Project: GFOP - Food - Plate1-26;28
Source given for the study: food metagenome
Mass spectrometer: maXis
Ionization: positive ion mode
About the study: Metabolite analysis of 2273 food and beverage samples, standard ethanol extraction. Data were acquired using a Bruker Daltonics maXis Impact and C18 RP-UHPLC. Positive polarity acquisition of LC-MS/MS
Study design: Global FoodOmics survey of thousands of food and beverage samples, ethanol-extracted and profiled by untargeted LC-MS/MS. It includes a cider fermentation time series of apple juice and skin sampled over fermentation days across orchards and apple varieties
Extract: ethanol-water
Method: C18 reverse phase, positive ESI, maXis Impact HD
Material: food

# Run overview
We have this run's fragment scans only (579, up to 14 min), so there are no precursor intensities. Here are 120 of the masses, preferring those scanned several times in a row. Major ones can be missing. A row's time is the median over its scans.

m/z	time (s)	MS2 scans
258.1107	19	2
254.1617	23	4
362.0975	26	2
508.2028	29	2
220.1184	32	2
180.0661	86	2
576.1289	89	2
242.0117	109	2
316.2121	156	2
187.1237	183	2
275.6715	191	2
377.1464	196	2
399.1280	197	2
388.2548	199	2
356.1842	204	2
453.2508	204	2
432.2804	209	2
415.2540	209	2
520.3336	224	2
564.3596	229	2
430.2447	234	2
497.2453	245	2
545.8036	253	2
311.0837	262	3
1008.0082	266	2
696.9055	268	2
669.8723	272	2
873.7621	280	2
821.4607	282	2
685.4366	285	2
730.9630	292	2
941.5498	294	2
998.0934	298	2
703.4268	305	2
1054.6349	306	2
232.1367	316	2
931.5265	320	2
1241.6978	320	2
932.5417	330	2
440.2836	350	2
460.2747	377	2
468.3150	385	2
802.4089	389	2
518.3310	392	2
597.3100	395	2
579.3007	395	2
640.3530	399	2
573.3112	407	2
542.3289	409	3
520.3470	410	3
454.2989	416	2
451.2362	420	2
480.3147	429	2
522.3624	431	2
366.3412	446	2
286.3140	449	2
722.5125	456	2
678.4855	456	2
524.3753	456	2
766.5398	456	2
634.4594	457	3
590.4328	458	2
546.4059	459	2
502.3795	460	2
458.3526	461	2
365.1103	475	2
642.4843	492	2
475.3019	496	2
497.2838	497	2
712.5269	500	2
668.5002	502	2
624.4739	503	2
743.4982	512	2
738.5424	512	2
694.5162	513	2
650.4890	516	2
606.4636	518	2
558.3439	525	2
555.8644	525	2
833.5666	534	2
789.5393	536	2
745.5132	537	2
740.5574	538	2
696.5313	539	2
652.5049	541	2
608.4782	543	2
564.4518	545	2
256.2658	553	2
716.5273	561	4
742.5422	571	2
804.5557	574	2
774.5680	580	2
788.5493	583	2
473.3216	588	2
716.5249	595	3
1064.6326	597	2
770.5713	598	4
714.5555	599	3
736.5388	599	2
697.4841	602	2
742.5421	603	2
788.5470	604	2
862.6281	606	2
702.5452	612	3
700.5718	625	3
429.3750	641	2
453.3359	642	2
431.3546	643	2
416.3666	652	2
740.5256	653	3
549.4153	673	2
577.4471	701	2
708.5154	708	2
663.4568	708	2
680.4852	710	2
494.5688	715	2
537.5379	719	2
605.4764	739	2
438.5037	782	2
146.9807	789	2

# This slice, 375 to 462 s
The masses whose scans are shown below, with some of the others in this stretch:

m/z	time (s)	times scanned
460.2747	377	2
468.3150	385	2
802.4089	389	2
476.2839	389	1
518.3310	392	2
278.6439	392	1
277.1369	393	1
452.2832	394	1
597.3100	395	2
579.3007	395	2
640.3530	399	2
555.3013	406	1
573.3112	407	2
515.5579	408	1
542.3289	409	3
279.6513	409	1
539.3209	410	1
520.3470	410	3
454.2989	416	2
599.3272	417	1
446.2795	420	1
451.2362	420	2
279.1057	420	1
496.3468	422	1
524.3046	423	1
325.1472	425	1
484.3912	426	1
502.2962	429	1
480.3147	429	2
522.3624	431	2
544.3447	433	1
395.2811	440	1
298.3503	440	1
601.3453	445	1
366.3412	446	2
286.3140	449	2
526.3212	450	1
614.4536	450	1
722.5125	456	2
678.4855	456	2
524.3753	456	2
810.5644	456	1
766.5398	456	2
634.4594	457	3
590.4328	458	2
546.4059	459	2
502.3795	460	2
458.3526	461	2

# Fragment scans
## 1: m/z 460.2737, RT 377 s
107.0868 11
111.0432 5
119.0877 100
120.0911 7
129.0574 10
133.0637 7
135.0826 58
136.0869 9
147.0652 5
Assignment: Ion formula probably C26H38NO6+. This scan alone may not settle the call. Much of the strong signal is not assigned to this ion.

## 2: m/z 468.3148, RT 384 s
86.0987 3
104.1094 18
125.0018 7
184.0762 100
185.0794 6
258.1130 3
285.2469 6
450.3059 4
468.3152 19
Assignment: Composition C22H47NO7P+; not identified further. Class: Glycerophospholipids.
Peaks: 125.0018 C2H6O4P+; 184.0762 C12H10NO+; 468.3152 precursor

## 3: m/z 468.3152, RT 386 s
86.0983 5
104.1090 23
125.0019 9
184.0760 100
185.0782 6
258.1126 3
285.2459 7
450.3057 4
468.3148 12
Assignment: Composition C22H47NO7P+; not identified further.
Peaks: 184.0760 C12H10NO+; 468.3148 precursor

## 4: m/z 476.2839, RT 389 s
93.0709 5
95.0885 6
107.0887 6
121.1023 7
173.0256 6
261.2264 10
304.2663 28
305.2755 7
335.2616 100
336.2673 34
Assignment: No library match. Formula: undetermined. Low-mass fragments fit 121.1023 C9H13+, 93.0709 C7H9+.

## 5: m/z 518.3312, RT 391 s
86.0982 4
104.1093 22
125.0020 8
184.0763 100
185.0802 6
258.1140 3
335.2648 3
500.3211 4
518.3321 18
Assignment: Ion C26H49NO7P+, likely [M+H]+ of C26H48NO7P; structure open. Class: Glycerophospholipids.
Peaks: 184.0763 C12H10NO+; 518.3321 precursor

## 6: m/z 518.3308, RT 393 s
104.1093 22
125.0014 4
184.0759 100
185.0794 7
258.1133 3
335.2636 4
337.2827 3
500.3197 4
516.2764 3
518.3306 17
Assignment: Ion C26H49NO7P+, likely [M+H]+ of C26H48NO7P; structure open. Class: Glycerophospholipids.
Peaks: 125.0014 C2H6O4P+; 184.0759 C12H10NO+; 518.3306 precursor

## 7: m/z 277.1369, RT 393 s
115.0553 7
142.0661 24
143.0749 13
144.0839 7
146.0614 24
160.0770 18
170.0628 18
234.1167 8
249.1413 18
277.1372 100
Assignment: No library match. Formula candidates: C15H21N2OS+, score 0.83. The first would be C15H20N2OS as [M+H]+. If C15H21N2OS+: fragment formulas: 249.1413 C14H21N2S+, 160.0770 C10H10NO+, 146.0614 C9H8NO+, 144.0839 C7H14NS+, 142.0661 C10H8N+, 115.0553 C9H7+. Precursor loses CO to 249.1413.

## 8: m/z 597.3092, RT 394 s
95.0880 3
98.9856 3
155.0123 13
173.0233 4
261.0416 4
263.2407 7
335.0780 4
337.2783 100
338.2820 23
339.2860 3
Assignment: Tentatively the lipid LPI 18:2 (C27H49O12P, [M+H]+).
Peaks: 337.2783 C21H37O3+

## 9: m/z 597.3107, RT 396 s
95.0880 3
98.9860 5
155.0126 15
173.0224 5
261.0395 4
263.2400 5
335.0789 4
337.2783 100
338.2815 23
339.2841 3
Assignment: Tentatively the lipid LPI 18:2 (C27H49O12P, [M+H]+). This scan alone may not settle the call.
Peaks: 98.9860 H4O4P+; 173.0224 C3H10O6P+; 263.2400 C18H31O+; 337.2783 C21H37O3+

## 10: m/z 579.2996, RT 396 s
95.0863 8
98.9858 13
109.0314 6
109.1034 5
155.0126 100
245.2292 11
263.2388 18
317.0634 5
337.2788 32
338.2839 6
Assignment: Comes out with scan 8, and the two masses fit one molecule, C27H49O12P, as [M+H]+ there and [M+H-H2O]+ here. Tentatively the lipid LPI 18:2 (C27H49O12P, [M+H-H2O]+).
Peaks: 95.0863 C7H11+; 98.9858 H4O4P+; 245.2292 C18H29+; 263.2388 C18H31O+

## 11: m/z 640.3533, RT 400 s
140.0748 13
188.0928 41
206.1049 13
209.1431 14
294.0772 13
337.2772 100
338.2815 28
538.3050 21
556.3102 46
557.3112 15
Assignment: Ion C29H55NO12P+, likely [M+H]+ of C29H54NO12P; structure open. Class: Glycerophospholipids.
Peaks: 188.0928 C8H14NO4+; 206.1049 C8H16NO5+; 337.2772 C21H37O3+
Ranked candidates for C29H54NO12P [M+H]+: 44% CCCCCC=CCC=CCCCCCCCC(=O)OCC(O)COP(=O)(O)OCCNCC1(O)OCC(O)C(O)C1O; 27% CCCCCC=CCC=CCCCCCCCC(=O)OC(CO)COP(=O)(O)OCCNCC1(O)OCC(O)C(O)C1O; 6% Hexosyl LPE 18:2, CCCCCC=CCC=CCCCCCCCC(=O)OC(CO)COP(=O)(O)OCCNC1OC(CO)C(O)C(O)C1O; 23% other

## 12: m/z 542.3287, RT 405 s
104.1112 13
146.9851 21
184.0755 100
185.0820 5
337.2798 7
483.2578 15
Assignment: Ion formula probably C26H50NNaO7P+. Class: Glycerophospholipids.
Peaks: 146.9851 C4H4O4P+; 185.0820 C9H13O4+

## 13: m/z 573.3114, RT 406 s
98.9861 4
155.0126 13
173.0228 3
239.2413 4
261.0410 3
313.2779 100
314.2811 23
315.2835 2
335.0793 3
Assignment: Probably LPI 16:0, C25H49O12P, as [M+H]+.
Peaks: 313.2779 C19H37O3+

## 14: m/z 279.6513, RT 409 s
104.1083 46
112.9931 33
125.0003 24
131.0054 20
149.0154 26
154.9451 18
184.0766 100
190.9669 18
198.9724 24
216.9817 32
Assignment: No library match. Formula: undetermined.

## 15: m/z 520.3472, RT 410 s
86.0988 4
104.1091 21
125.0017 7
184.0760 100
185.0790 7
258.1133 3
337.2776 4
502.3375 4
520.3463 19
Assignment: Ion C26H51NO7P+, likely [M+H]+ of C26H50NO7P; structure open.
Peaks: 125.0017 C2H6O4P+; 184.0760 C12H10NO+; 520.3463 precursor

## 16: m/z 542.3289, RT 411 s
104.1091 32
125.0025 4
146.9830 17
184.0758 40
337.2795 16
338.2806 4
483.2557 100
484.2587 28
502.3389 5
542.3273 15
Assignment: Comes out with scan 15, and together they fit one molecule, C26H50NO7P, as [M+H]+ there and [M+Na]+ here. So this ion is probably C26H50NNaO7P+.

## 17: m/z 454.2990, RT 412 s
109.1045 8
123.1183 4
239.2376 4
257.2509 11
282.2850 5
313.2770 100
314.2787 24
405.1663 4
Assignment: Composition C21H45NO7P+; not identified further. Class: Glycerophospholipids.
Peaks: 257.2509 C16H33O2+ (loss of C5H12NO5P); 313.2770 C19H37O3+ (loss of C2H8NO4P)

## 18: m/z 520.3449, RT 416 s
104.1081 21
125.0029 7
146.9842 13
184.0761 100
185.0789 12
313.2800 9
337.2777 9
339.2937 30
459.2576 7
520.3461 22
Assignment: Ion C26H51NO7P+, likely [M+H]+ of C26H50NO7P; structure open. Class: Glycerophospholipids. This scan alone may not settle the call.
Peaks: 104.1081 C5H14NO+; 146.9842 C4H4O4P+; 184.0761 C12H10NO+

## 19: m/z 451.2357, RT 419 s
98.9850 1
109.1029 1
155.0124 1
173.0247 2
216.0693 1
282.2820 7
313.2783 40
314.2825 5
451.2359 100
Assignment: Composition C22H36NaO8+; not identified further. This ion alone may not settle the call.

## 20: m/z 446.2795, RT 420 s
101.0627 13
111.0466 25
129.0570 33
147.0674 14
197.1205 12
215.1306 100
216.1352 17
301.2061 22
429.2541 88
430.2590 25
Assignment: Composition C22H40NO8+; not identified further.
Peaks: 215.1306 C11H19O4+; 429.2541 C22H37O8+ (loss of NH3)

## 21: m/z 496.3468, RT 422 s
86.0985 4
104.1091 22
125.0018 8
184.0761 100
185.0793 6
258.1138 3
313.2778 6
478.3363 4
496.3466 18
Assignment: Composition C24H51NO7P+; not identified further. Class: Glycerophospholipids.
Peaks: 125.0018 C2H6O4P+; 184.0761 C12H10NO+; 496.3466 precursor

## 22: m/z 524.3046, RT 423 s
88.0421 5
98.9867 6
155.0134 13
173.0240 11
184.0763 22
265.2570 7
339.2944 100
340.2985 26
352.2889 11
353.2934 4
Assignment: Composition C24H47NO9P+; not identified further.

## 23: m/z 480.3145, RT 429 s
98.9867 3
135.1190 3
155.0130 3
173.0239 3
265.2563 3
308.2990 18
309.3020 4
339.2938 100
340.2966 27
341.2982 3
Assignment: Tentatively the lipid LPE 18:1 (C23H46NO7P, [M+H]+).
Peaks: 308.2990 C20H38NO+ (loss of C3H9O6P); 339.2938 C21H39O3+ (loss of C2H8NO4P)

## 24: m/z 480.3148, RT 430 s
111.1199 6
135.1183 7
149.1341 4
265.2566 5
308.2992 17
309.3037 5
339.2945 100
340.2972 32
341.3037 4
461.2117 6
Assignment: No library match. Formula: undetermined. Precursor loses C2H8NO4P to 339.2945. Low-mass fragments fit 135.1183 C10H15+.

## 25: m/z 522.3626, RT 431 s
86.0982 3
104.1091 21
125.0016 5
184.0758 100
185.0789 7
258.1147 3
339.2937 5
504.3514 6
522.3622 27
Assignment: Composition C26H53NO7P+; not identified further. Class: Glycerophospholipids.
Peaks: 125.0016 C2H6O4P+; 504.3514 C26H51NO6P+ (loss of H2O); 522.3622 precursor

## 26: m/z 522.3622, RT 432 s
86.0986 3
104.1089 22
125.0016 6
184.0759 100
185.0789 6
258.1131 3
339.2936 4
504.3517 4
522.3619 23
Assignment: Composition C26H53NO7P+; not identified further. Class: Glycerophospholipids.
Peaks: 104.1089 C5H14NO+; 125.0016 C2H6O4P+; 504.3517 C26H51NO6P+ (loss of H2O); 522.3619 precursor

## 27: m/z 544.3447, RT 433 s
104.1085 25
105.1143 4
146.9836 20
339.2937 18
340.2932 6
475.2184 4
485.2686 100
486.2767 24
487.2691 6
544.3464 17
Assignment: Tentatively the lipid LPC 18:1 (C26H52NO7P, [M+Na]+).
Peaks: 104.1085 C5H14NO+; 485.2686 C23H43NaO7P+ (loss of C3H9N); 544.3464 precursor

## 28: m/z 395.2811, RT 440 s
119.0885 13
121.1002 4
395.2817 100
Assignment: Ion formula probably C23H39O5+. This ion alone may not settle the call.

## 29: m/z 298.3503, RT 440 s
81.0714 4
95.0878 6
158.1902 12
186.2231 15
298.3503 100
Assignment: Composition C20H44N+; not identified further. Class: Organonitrogen compounds.
Peaks: 158.1902 C10H24N+ (loss of C10H20); 186.2231 C12H28N+ (loss of C8H16); 298.3503 precursor

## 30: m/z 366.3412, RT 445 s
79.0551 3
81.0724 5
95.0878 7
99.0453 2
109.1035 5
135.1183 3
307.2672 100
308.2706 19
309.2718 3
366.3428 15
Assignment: Ion C23H44NO2+, likely [M]+ of C23H44NO2; structure open.
Peaks: 307.2672 C20H35O2+ (loss of C3H9N); 366.3428 precursor

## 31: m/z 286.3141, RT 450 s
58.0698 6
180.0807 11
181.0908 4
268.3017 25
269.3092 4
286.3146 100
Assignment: Composition C18H40NO+; not identified further.
Peaks: 268.3017 C18H38N+ (loss of H2O); 286.3146 precursor

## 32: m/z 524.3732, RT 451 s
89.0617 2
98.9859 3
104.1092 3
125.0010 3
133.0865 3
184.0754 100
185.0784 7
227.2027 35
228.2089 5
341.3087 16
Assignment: Composition C26H55NO7P+; not identified further. Class: Glycerophospholipids.
Peaks: 227.2027 C14H27O2+; 341.3087 C21H41O3+ (loss of C5H14NO4P)

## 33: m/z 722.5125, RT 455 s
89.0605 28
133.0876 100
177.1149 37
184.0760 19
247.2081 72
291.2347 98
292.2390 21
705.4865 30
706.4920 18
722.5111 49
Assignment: Composition C37H72NO12+; not identified further.
Peaks: 89.0605 C4H9O2+; 133.0876 C6H13O3+; 184.0760 C12H10NO+; 247.2081 C17H27O+; 291.2347 C19H31O2+; 705.4865 C37H69O12+ (loss of NH3); 722.5111 precursor

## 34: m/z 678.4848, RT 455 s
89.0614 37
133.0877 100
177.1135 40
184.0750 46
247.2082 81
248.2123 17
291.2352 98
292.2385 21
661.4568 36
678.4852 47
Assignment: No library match. Formula: undetermined. Precursor loses NH3 to 661.4568. Low-mass fragments fit 89.0614 C4H9O2+.

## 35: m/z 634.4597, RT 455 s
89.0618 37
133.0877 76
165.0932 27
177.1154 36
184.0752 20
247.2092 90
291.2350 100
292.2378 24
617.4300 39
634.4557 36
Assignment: Composition C33H64NO10+; not identified further. Class: Phenol ethers.
Peaks: 133.0877 C6H13O3+; 165.0932 C10H13O2+; 184.0752 C12H10NO+; 291.2350 C19H31O2+; 617.4300 C33H61O10+ (loss of NH3); 634.4557 precursor

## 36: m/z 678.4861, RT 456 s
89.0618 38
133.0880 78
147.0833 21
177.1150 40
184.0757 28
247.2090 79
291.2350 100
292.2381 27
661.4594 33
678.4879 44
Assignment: Ion formula probably C35H68NO11+. This scan alone may not settle the call.
Peaks: 133.0880 C6H13O3+; 184.0757 C12H10NO+; 247.2090 C17H27O+; 291.2350 C19H31O2+; 661.4594 C35H65O11+ (loss of NH3); 678.4879 precursor

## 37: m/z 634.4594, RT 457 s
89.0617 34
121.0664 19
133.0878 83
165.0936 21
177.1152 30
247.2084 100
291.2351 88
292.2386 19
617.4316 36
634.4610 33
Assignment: Composition C33H64NO10+; not identified further. Class: Phenol ethers.
Peaks: 121.0664 C8H9O+; 133.0878 C6H13O3+; 247.2084 C17H27O+; 291.2351 C19H31O2+; 617.4316 C33H61O10+ (loss of NH3); 634.4610 precursor

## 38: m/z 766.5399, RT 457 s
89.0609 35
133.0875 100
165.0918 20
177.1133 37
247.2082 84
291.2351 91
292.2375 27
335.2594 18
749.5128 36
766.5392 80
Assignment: Ion formula probably C39H76NO13+.
Peaks: 89.0609 C4H9O2+; 133.0875 C6H13O3+; 165.0918 C10H13O2+; 177.1133 C8H17O4+; 247.2082 C17H27O+; 291.2351 C19H31O2+; 335.2594 C21H35O3+; 749.5128 C39H73O13+ (loss of NH3); 766.5392 precursor
Ranked candidates for C39H72O13 [M+NH4]+: 48% CCCCCCCCCc1ccc(OCCOCCOCCOCCOCCOCCOCCOCCOCCOCCOCCOCCO)cc1; 52% other

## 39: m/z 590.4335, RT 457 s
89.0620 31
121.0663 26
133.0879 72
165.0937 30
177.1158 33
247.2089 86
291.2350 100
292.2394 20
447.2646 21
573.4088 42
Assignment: Composition C31H60NO9+; not identified further. Class: Benzene and substituted derivatives.
Peaks: 121.0663 C8H9O+; 247.2089 C17H27O+; 291.2350 C19H31O2+; 447.2646 C22H39O9+ (loss of C9H21N)

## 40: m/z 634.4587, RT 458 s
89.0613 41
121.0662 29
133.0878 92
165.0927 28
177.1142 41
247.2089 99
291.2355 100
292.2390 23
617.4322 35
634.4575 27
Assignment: [M+NH4]+ of C33H60O10. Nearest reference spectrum Nonoxynol-9, CCCCCCCCCc1ccc(OCCOCCOCCOCCOCCOCCOCCOCCOCCO)cc1; the fit is partial, so an isomer is as likely.
Peaks: 89.0613 C4H9O2+; 121.0662 C8H9O+; 133.0878 C6H13O3+; 165.0927 C10H13O2+; 177.1142 C8H17O4+; 247.2089 C17H27O+; 291.2355 C19H31O2+; 617.4322 C33H61O10+ (loss of NH3); 634.4575 precursor

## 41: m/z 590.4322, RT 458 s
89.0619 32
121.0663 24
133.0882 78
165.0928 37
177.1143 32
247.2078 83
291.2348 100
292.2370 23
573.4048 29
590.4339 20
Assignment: Composition C31H60NO9+; not identified further.
Peaks: 121.0663 C8H9O+; 165.0928 C10H13O2+; 247.2078 C17H27O+; 291.2348 C19H31O2+; 573.4048 C31H57O9+ (loss of NH3); 590.4339 precursor

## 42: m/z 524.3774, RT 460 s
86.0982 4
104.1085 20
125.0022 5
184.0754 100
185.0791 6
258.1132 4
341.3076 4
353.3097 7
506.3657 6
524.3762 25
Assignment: Ion formula probably C26H55NO7P+. Class: Glycerophospholipids. This scan alone may not settle the call.
Peaks: 104.1085 C5H14NO+; 341.3076 C21H41O3+ (loss of C5H14NO4P); 506.3657 C26H53NO6P+ (loss of H2O); 524.3762 precursor

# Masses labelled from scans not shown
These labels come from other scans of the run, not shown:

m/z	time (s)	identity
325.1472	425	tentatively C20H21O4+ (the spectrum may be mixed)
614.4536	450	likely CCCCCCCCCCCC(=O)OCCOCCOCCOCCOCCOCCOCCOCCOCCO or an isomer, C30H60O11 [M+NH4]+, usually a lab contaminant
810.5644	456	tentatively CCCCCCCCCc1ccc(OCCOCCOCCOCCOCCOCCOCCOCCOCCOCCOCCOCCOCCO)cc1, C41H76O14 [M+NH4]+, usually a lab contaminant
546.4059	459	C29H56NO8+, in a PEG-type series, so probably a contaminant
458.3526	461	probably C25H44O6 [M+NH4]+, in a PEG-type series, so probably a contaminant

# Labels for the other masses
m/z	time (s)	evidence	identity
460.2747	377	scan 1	tentatively C26H38NO6+ (the spectrum may be mixed)
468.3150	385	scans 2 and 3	C22H47NO7P+
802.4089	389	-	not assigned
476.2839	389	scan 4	not assigned
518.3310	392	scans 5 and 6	probably C26H48NO7P [M+H]+
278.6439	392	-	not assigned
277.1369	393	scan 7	not assigned
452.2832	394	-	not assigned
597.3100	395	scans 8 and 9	tentatively LPI 18:2, C27H49O12P [M+H]+
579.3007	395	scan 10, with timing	probably [M+H-H2O]+ of the molecule that gives 597.3100 (tentatively LPI 18:2)
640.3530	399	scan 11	probably C29H54NO12P [M+H]+
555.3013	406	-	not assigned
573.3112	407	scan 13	likely LPI 16:0, C25H49O12P [M+H]+
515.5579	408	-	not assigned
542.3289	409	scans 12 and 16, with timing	probably [M+Na]+ of the molecule that gives 520.3470 (C26H50NO7P)
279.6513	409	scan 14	not assigned
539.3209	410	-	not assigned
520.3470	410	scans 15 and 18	probably C26H50NO7P [M+H]+
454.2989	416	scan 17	C21H45NO7P+
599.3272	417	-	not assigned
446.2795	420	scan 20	C22H40NO8+
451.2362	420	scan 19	probably C22H36NaO8+
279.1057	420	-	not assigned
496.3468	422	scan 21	C24H51NO7P+
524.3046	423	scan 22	probably C24H47NO9P+
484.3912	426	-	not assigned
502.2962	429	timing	probably [M+Na]+ of the molecule that gives 480.3147 (tentatively LPE 18:1)
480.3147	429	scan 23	tentatively LPE 18:1, C23H46NO7P [M+H]+
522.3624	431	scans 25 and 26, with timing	probably [M+H]+ of the molecule that gives 544.3447 (tentatively LPC 18:1)
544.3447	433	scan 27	tentatively LPC 18:1, C26H52NO7P [M+Na]+
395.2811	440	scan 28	tentatively C23H39O5+
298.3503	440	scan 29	C20H44N+
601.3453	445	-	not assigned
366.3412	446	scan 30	probably C23H44NO2 [M]+
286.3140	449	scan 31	C18H40NO+
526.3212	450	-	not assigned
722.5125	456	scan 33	C37H72NO12+, in a PEG-type series, so probably a contaminant
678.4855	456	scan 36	tentatively C35H68NO11+, in a PEG-type series, so probably a contaminant
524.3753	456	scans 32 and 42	C26H55NO7P+
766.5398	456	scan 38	tentatively C39H76NO13+, in a PEG-type series, so probably a contaminant
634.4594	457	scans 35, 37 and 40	tentatively Nonoxynol-9 or an isomer, C33H60O10 [M+NH4]+, usually a lab contaminant
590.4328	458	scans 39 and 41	C31H60NO9+, in a PEG-type series, so probably a contaminant
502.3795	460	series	probably a PEG-type polymer or detergent, in a series 44.026 Da apart in neutral mass

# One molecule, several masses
- At 395 s, 2 masses probably come from one molecule, tentatively LPI 18:2 (C27H49O12P): 597.3100 [M+H]+ and 579.3007 [M+H-H2O]+.
- At 410 s, 2 masses probably come from one molecule, C26H50NO7P: 520.3470 [M+H]+ and 542.3289 [M+Na]+.
- At 429 s, 2 masses probably come from one molecule, tentatively LPE 18:1 (C23H46NO7P): 480.3147 [M+H]+ and 502.2962 [M+Na]+.
- At 433 s, 2 masses probably come from one molecule, tentatively LPC 18:1 (C26H52NO7P): 544.3447 [M+Na]+ and 522.3624 [M+H]+.